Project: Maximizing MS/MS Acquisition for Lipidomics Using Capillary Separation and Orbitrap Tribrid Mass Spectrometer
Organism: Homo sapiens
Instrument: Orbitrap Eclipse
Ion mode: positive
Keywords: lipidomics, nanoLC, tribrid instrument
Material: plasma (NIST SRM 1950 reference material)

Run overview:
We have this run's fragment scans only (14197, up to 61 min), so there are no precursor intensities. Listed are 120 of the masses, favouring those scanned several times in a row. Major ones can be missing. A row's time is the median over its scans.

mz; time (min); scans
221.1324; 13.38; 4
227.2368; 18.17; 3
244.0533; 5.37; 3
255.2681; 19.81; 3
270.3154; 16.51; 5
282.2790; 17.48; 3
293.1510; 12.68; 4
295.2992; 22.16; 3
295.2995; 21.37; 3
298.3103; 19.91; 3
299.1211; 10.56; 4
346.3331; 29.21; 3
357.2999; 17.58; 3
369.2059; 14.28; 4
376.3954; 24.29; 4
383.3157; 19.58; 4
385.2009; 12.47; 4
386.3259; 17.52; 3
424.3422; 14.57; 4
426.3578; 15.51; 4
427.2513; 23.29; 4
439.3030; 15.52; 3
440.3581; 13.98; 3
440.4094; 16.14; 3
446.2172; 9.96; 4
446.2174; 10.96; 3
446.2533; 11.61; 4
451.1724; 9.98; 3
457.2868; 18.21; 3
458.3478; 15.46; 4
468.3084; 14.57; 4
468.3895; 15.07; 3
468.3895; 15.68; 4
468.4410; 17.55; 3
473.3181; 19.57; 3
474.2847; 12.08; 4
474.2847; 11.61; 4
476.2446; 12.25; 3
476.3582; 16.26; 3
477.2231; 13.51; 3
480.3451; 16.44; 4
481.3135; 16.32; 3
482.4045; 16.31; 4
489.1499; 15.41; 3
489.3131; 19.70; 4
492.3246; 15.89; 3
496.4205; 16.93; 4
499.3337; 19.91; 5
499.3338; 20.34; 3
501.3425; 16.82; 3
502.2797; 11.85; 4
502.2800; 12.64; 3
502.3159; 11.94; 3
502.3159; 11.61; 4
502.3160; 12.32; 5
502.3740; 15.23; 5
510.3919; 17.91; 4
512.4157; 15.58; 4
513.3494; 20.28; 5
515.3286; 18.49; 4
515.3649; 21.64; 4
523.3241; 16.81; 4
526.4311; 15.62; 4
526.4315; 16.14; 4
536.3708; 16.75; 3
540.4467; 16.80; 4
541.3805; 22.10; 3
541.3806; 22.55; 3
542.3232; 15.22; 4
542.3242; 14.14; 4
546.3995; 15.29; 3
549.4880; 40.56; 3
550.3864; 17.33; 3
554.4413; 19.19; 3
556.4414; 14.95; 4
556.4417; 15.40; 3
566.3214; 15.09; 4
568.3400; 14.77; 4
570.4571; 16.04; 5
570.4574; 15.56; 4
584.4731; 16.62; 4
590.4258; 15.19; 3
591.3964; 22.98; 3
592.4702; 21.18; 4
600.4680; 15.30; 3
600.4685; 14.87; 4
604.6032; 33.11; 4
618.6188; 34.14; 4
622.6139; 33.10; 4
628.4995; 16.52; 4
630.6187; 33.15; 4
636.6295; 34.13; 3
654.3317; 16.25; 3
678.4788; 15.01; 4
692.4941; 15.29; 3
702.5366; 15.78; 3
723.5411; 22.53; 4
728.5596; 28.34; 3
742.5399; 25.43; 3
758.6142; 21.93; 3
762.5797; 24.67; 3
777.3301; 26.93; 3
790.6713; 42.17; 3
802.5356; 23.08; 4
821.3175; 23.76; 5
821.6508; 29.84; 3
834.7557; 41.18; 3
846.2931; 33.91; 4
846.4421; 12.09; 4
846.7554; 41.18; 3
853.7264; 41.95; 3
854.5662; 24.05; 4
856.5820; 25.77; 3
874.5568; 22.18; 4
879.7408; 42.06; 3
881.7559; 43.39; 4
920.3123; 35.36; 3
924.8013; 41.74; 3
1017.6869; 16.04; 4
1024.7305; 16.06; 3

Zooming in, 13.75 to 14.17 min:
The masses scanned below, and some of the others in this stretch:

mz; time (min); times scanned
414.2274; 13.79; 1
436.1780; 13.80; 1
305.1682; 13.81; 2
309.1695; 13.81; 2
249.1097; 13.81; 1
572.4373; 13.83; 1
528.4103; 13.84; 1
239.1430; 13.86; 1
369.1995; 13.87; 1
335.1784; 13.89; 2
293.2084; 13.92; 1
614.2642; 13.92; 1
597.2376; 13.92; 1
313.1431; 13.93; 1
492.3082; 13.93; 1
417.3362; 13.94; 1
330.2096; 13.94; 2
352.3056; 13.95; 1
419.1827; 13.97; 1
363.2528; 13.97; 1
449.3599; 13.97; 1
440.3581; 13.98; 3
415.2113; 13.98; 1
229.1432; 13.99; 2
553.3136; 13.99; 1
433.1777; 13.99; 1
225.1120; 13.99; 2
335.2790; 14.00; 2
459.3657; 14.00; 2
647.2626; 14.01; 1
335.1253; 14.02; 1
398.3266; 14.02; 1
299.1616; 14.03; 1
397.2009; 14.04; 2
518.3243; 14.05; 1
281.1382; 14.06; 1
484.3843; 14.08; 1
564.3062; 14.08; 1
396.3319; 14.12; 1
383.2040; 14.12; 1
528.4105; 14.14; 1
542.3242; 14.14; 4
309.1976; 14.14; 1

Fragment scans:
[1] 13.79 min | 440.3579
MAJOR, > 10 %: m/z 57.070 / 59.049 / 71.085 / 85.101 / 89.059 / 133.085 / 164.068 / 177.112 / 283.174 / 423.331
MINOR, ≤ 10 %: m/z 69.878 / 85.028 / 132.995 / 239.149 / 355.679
Tentatively CCCCCCCCCCOCCOCCOCCOCCOCCOCCO or a related isomer (C22H46O7, [M+NH4]+). Class: Organooxygen compounds.

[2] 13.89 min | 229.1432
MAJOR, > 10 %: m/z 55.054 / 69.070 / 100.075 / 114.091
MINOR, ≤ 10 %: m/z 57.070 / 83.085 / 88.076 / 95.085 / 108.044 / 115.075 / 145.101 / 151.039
Best ion formula, uncertain: C12H21O4+. This ion alone may not settle the call. Some main peaks are unassigned, so the spectrum may be mixed.

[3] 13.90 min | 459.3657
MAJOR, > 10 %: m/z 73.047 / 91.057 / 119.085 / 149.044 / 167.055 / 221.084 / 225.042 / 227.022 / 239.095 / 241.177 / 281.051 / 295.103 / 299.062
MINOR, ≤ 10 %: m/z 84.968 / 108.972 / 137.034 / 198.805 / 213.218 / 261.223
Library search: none. Formula: undetermined. Low-mass fragments fit 149.044 C5H9O5+, 119.085 C9H11+.

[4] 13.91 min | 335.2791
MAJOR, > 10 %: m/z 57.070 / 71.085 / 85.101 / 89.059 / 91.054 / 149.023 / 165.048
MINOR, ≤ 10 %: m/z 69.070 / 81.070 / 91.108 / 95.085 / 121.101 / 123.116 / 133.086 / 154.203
Assigned product ions: 91.054 C7H7+, 85.101 C6H13+, 71.085 C5H11+, 57.070 C4H9+. C18H39O5+; most likely C18H38O5 as [M+H]+. No structure assigned.

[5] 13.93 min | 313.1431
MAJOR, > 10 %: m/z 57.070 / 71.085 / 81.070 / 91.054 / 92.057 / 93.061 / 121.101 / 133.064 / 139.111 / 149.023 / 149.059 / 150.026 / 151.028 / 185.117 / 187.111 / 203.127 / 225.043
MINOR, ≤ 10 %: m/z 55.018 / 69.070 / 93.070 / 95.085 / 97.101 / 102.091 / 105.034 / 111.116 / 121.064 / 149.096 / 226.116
Assigned ions: 187.111 C13H15O+, 149.023 C8H5O3+, 139.111 C9H15O+, 133.064 C9H9O+, 121.101 C9H13+, 91.054 C7H7+. Tentatively Benzyl butyl phthalate, CCCCOC(=O)c1ccccc1C(=O)OCc1ccccc1 or a related isomer (C19H20O4, [M+H]+). Class: Benzene and substituted derivatives.

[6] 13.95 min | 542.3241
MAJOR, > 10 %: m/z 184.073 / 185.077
lysophosphatidylcholine; LPC 20:5; C28H48NO7P; [M+H]+.

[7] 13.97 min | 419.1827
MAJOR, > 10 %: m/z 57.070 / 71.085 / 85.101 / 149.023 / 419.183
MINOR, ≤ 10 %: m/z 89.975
Ion formula C24H28NaO5+; adduct and structure open. This ion alone may not settle the call.

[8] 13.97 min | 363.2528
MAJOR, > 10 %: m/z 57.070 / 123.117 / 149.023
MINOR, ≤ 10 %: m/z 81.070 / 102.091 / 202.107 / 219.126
Fragments: 149.023 C8H5O3+, 123.117 C9H15+, 81.070 C6H9+, 57.070 C4H9+. C22H35O4+; most likely C22H34O4 as [M+H]+. No structure assigned. Class: Benzene and substituted derivatives.
Candidates for C22H34O4 [M+H]+, with the chance of each: 0.20 Diisoheptyl phthalate, CC(C)CCCCOC(=O)c1ccccc1C(=O)OCCCCC(C)C; 0.20 Diheptyl phthalate, CCCCCCCOC(=O)c1ccccc1C(=O)OCCCCCCC; 0.05 bis(2,4-dimethylpentan-3-yl) benzene-1,2-dicarboxylate, CC(C)C(OC(=O)c1ccccc1C(=O)OC(C(C)C)C(C)C)C(C)C; 0.55 other

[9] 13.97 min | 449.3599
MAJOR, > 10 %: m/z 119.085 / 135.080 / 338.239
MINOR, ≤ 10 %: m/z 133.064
C26H50NaO4+; most likely C26H50O4 as [M+Na]+. No structure assigned. Class: Fatty Acyls. This ion alone may not settle the call.

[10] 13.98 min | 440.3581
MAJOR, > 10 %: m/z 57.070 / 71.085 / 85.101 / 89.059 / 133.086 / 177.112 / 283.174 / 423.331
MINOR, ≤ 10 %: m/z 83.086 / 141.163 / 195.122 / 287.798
Assigned product ions: 283.174 C12H27O7+, 177.112 C8H17O4+, 133.086 C6H13O3+, 89.059 C4H9O2+, 85.101 C6H13+, 71.085 C5H11+. Tentatively CCCCCCCCCCOCCOCCOCCOCCOCCOCCO or a related isomer (C22H46O7, [M+NH4]+). Class: Organooxygen compounds.

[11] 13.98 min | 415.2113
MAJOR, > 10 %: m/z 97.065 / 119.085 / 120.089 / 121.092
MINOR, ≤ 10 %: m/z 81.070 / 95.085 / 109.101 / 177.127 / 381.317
Fragment formulas: 177.127 C12H17O+, 119.085 C9H11+, 109.101 C8H13+, 97.065 C6H9O+. Best ion formula, uncertain: C24H31O6+.
Candidates for C24H32O7 [M+H-H2O]+, with the chance of each: 0.15 Schizandrin, COc1cc2c(c(OC)c1OC)-c1c(cc(OC)c(OC)c1OC)CC(C)(O)C(C)C2; 0.85 other

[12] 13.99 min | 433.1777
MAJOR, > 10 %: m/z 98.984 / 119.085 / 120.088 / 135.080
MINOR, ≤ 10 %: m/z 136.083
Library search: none. Formula: undetermined. Low-mass fragments fit 135.080 C9H11O+, 119.085 C9H11+.

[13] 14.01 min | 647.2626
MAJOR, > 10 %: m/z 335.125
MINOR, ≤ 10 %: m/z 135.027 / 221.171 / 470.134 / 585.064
Elutes with scan 5, and the two masses fit one molecule, C19H20O4, as [M+H]+ there and [2M+Na]+ here. So this ion is probably C38H40NaO8+.

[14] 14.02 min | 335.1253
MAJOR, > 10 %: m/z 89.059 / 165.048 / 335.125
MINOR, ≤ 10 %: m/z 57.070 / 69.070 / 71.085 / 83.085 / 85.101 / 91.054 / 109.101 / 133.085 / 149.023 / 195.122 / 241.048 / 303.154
C19H20NaO4+; most likely C19H20O4 as [M+Na]+. No structure assigned. This ion alone may not settle the call.

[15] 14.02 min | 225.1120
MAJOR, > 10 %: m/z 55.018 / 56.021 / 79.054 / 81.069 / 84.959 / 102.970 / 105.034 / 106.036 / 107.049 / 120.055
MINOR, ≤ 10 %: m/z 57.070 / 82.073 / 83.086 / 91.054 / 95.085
Ion formula C12H17O4+; adduct and structure open. A better scan would help confirm this. Some main peaks are unassigned, so the spectrum may be mixed.

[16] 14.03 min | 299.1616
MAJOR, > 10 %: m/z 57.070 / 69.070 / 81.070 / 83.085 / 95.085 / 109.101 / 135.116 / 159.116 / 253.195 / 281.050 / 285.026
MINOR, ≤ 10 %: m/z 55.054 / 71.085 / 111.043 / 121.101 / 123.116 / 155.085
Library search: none. Formula: undetermined. Low-mass fragments fit 109.101 C8H13+, 95.085 C7H11+, 83.085 C6H11+, 81.070 C6H9+, 57.070 C4H9+.

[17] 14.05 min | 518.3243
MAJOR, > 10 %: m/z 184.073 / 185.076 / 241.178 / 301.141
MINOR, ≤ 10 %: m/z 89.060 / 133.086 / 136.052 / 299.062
Best ion formula, uncertain: C26H49NO7P+. Class: Glycerophospholipids.

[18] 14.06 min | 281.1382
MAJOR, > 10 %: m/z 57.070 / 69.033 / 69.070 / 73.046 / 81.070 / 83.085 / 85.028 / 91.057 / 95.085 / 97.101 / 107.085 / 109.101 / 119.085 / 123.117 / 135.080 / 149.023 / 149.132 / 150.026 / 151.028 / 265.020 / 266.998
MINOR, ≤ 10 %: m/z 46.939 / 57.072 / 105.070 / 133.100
Peaks explained: 135.080 C9H11O+, 107.085 C8H11+, 95.085 C7H11+. Best ion formula, uncertain: C15H21O5+.

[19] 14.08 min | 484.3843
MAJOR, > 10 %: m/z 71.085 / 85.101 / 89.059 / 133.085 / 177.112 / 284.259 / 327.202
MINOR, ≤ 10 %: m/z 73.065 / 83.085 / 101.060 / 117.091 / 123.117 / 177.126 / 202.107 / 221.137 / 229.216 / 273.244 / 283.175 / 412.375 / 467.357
Peaks explained: 327.202 C14H31O8+, 177.112 C8H17O4+, 133.085 C6H13O3+, 89.059 C4H9O2+, 85.101 C6H13+, 71.085 C5H11+. Tentatively CCCCCCCCCCOCCOCCOCCOCCOCCOCCOCCO or a related isomer (C24H50O8, [M+NH4]+). Class: Organooxygen compounds.

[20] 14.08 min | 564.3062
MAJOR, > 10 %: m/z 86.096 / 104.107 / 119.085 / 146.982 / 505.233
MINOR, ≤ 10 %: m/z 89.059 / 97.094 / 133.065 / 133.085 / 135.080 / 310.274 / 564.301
Appears at about the same time as scan 6, and together they fit one molecule, C28H48NO7P, as [M+H]+ there and [M+Na]+ here. Peaks explained: 146.982 C2H5NaO4P+, 119.085 C9H11+, 104.107 C5H14NO+. A weak lead: LPC 20:5, C28H48NO7P, [M+Na]+.

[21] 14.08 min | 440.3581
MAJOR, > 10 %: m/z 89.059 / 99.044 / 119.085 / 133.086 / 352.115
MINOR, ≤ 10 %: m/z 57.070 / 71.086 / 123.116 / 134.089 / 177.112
Tentatively CCCCCCCCCCOCCOCCOCCOCCOCCOCCO or a related isomer (C22H46O7, [M+NH4]+). Class: Organooxygen compounds. A better scan would help confirm this.

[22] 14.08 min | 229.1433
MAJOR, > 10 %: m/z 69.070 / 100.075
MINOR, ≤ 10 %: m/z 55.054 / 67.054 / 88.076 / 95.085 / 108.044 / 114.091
Best ion formula, uncertain: C12H21O4+. This ion alone may not settle the call. Some main peaks are unassigned, so the spectrum may be mixed.

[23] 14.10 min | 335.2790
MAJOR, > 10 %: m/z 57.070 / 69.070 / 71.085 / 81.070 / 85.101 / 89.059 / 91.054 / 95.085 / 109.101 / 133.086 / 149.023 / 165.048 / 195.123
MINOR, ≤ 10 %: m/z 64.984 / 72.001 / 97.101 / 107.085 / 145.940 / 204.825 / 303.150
Assigned ions: 109.101 C8H13+, 95.085 C7H11+, 91.054 C7H7+, 85.101 C6H13+, 71.085 C5H11+, 57.070 C4H9+. C18H39O5+; most likely C18H38O5 as [M+H]+. No structure assigned. Class: Organooxygen compounds.
Candidates for C18H38O5 [M+H]+, with the chance of each: 0.46 2-[2-[2-(2-decoxyethoxy)ethoxy]ethoxy]ethanol, CCCCCCCCCCOCCOCCOCCOCCO; 0.03 2-[2-[2-[2-(3-methylnonoxy)ethoxy]ethoxy]ethoxy]ethanol, CCCCCCC(C)CCOCCOCCOCCOCCO; 0.51 other

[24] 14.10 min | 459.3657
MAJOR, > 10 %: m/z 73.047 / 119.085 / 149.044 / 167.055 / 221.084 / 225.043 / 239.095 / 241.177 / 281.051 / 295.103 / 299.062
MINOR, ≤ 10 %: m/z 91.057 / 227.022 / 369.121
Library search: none. Formula: undetermined. Low-mass fragments fit 149.044 C5H9O5+, 119.085 C9H11+.

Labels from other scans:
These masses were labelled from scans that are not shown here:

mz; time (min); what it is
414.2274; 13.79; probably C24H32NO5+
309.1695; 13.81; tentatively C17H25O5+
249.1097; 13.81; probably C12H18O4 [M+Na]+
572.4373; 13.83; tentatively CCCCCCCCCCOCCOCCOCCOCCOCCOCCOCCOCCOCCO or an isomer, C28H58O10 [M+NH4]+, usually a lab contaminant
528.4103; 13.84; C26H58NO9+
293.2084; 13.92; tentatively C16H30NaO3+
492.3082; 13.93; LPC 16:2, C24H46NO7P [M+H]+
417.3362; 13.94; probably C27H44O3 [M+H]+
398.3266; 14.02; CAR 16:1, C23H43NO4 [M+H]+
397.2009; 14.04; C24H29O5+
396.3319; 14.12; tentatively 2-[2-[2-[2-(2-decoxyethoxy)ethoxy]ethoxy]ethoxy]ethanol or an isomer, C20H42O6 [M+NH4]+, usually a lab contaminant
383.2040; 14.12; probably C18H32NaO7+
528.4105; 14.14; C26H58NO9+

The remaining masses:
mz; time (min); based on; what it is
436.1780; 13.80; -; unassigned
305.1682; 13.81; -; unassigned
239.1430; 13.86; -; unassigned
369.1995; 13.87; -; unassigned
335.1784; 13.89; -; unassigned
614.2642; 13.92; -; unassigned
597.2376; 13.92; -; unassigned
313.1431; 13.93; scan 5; tentatively Benzyl butyl phthalate or an isomer, C19H20O4 [M+H]+, usually a lab contaminant
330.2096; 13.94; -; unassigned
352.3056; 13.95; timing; probably [M+NH4]+ of the molecule that gives 335.2790 (C18H38O5)
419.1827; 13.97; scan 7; probably C24H28NaO5+
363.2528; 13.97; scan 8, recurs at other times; probably C22H34O4 [M+H]+ (perhaps background, or a peak's tail)
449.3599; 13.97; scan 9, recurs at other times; probably C26H50O4 [M+Na]+ (perhaps background, or a peak's tail)
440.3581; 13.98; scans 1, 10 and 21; tentatively CCCCCCCCCCOCCOCCOCCOCCOCCOCCO or an isomer, C22H46O7 [M+NH4]+, usually a lab contaminant
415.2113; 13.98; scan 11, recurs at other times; tentatively C24H31O6+ (perhaps background, or a peak's tail)
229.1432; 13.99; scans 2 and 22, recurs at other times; tentatively C12H21O4+ (the spectrum may be mixed) (perhaps background, or a peak's tail)
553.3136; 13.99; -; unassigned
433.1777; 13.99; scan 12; unassigned
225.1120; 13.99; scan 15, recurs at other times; probably C12H17O4+ (the spectrum may be mixed) (perhaps background, or a peak's tail)
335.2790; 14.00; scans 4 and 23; probably C18H38O5 [M+H]+
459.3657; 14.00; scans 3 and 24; unassigned
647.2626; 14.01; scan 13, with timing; probably [2M+Na]+ of the molecule that gives 313.1431 (tentatively Benzyl butyl phthalate or an isomer), usually a lab contaminant
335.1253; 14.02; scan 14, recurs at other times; probably C19H20O4 [M+Na]+ (perhaps background, or a peak's tail)
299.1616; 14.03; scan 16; unassigned
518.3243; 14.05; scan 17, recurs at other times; tentatively C26H49NO7P+ (perhaps background, or a peak's tail)
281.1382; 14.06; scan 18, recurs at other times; tentatively C15H21O5+ (perhaps background, or a peak's tail)
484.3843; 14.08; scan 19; tentatively CCCCCCCCCCOCCOCCOCCOCCOCCOCCOCCO or an isomer, C24H50O8 [M+NH4]+, usually a lab contaminant
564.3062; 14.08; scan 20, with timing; probably [M+Na]+ of the molecule that gives 542.3242 (LPC 20:5)
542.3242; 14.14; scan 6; LPC 20:5, C28H48NO7P [M+H]+
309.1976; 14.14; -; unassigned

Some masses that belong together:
- At 13.93 min, 2 masses probably come from one molecule, tentatively Benzyl butyl phthalate or an isomer (C19H20O4), usually a lab contaminant: 313.1431 [M+H]+ and 647.2626 [2M+Na]+.
- At 14.00 min, 2 masses probably come from one molecule, C18H38O5: 335.2790 [M+H]+ and 352.3056 [M+NH4]+.
- At 14.14 min, 2 masses probably come from one molecule, LPC 20:5 (C28H48NO7P): 542.3242 [M+H]+ and 564.3062 [M+Na]+.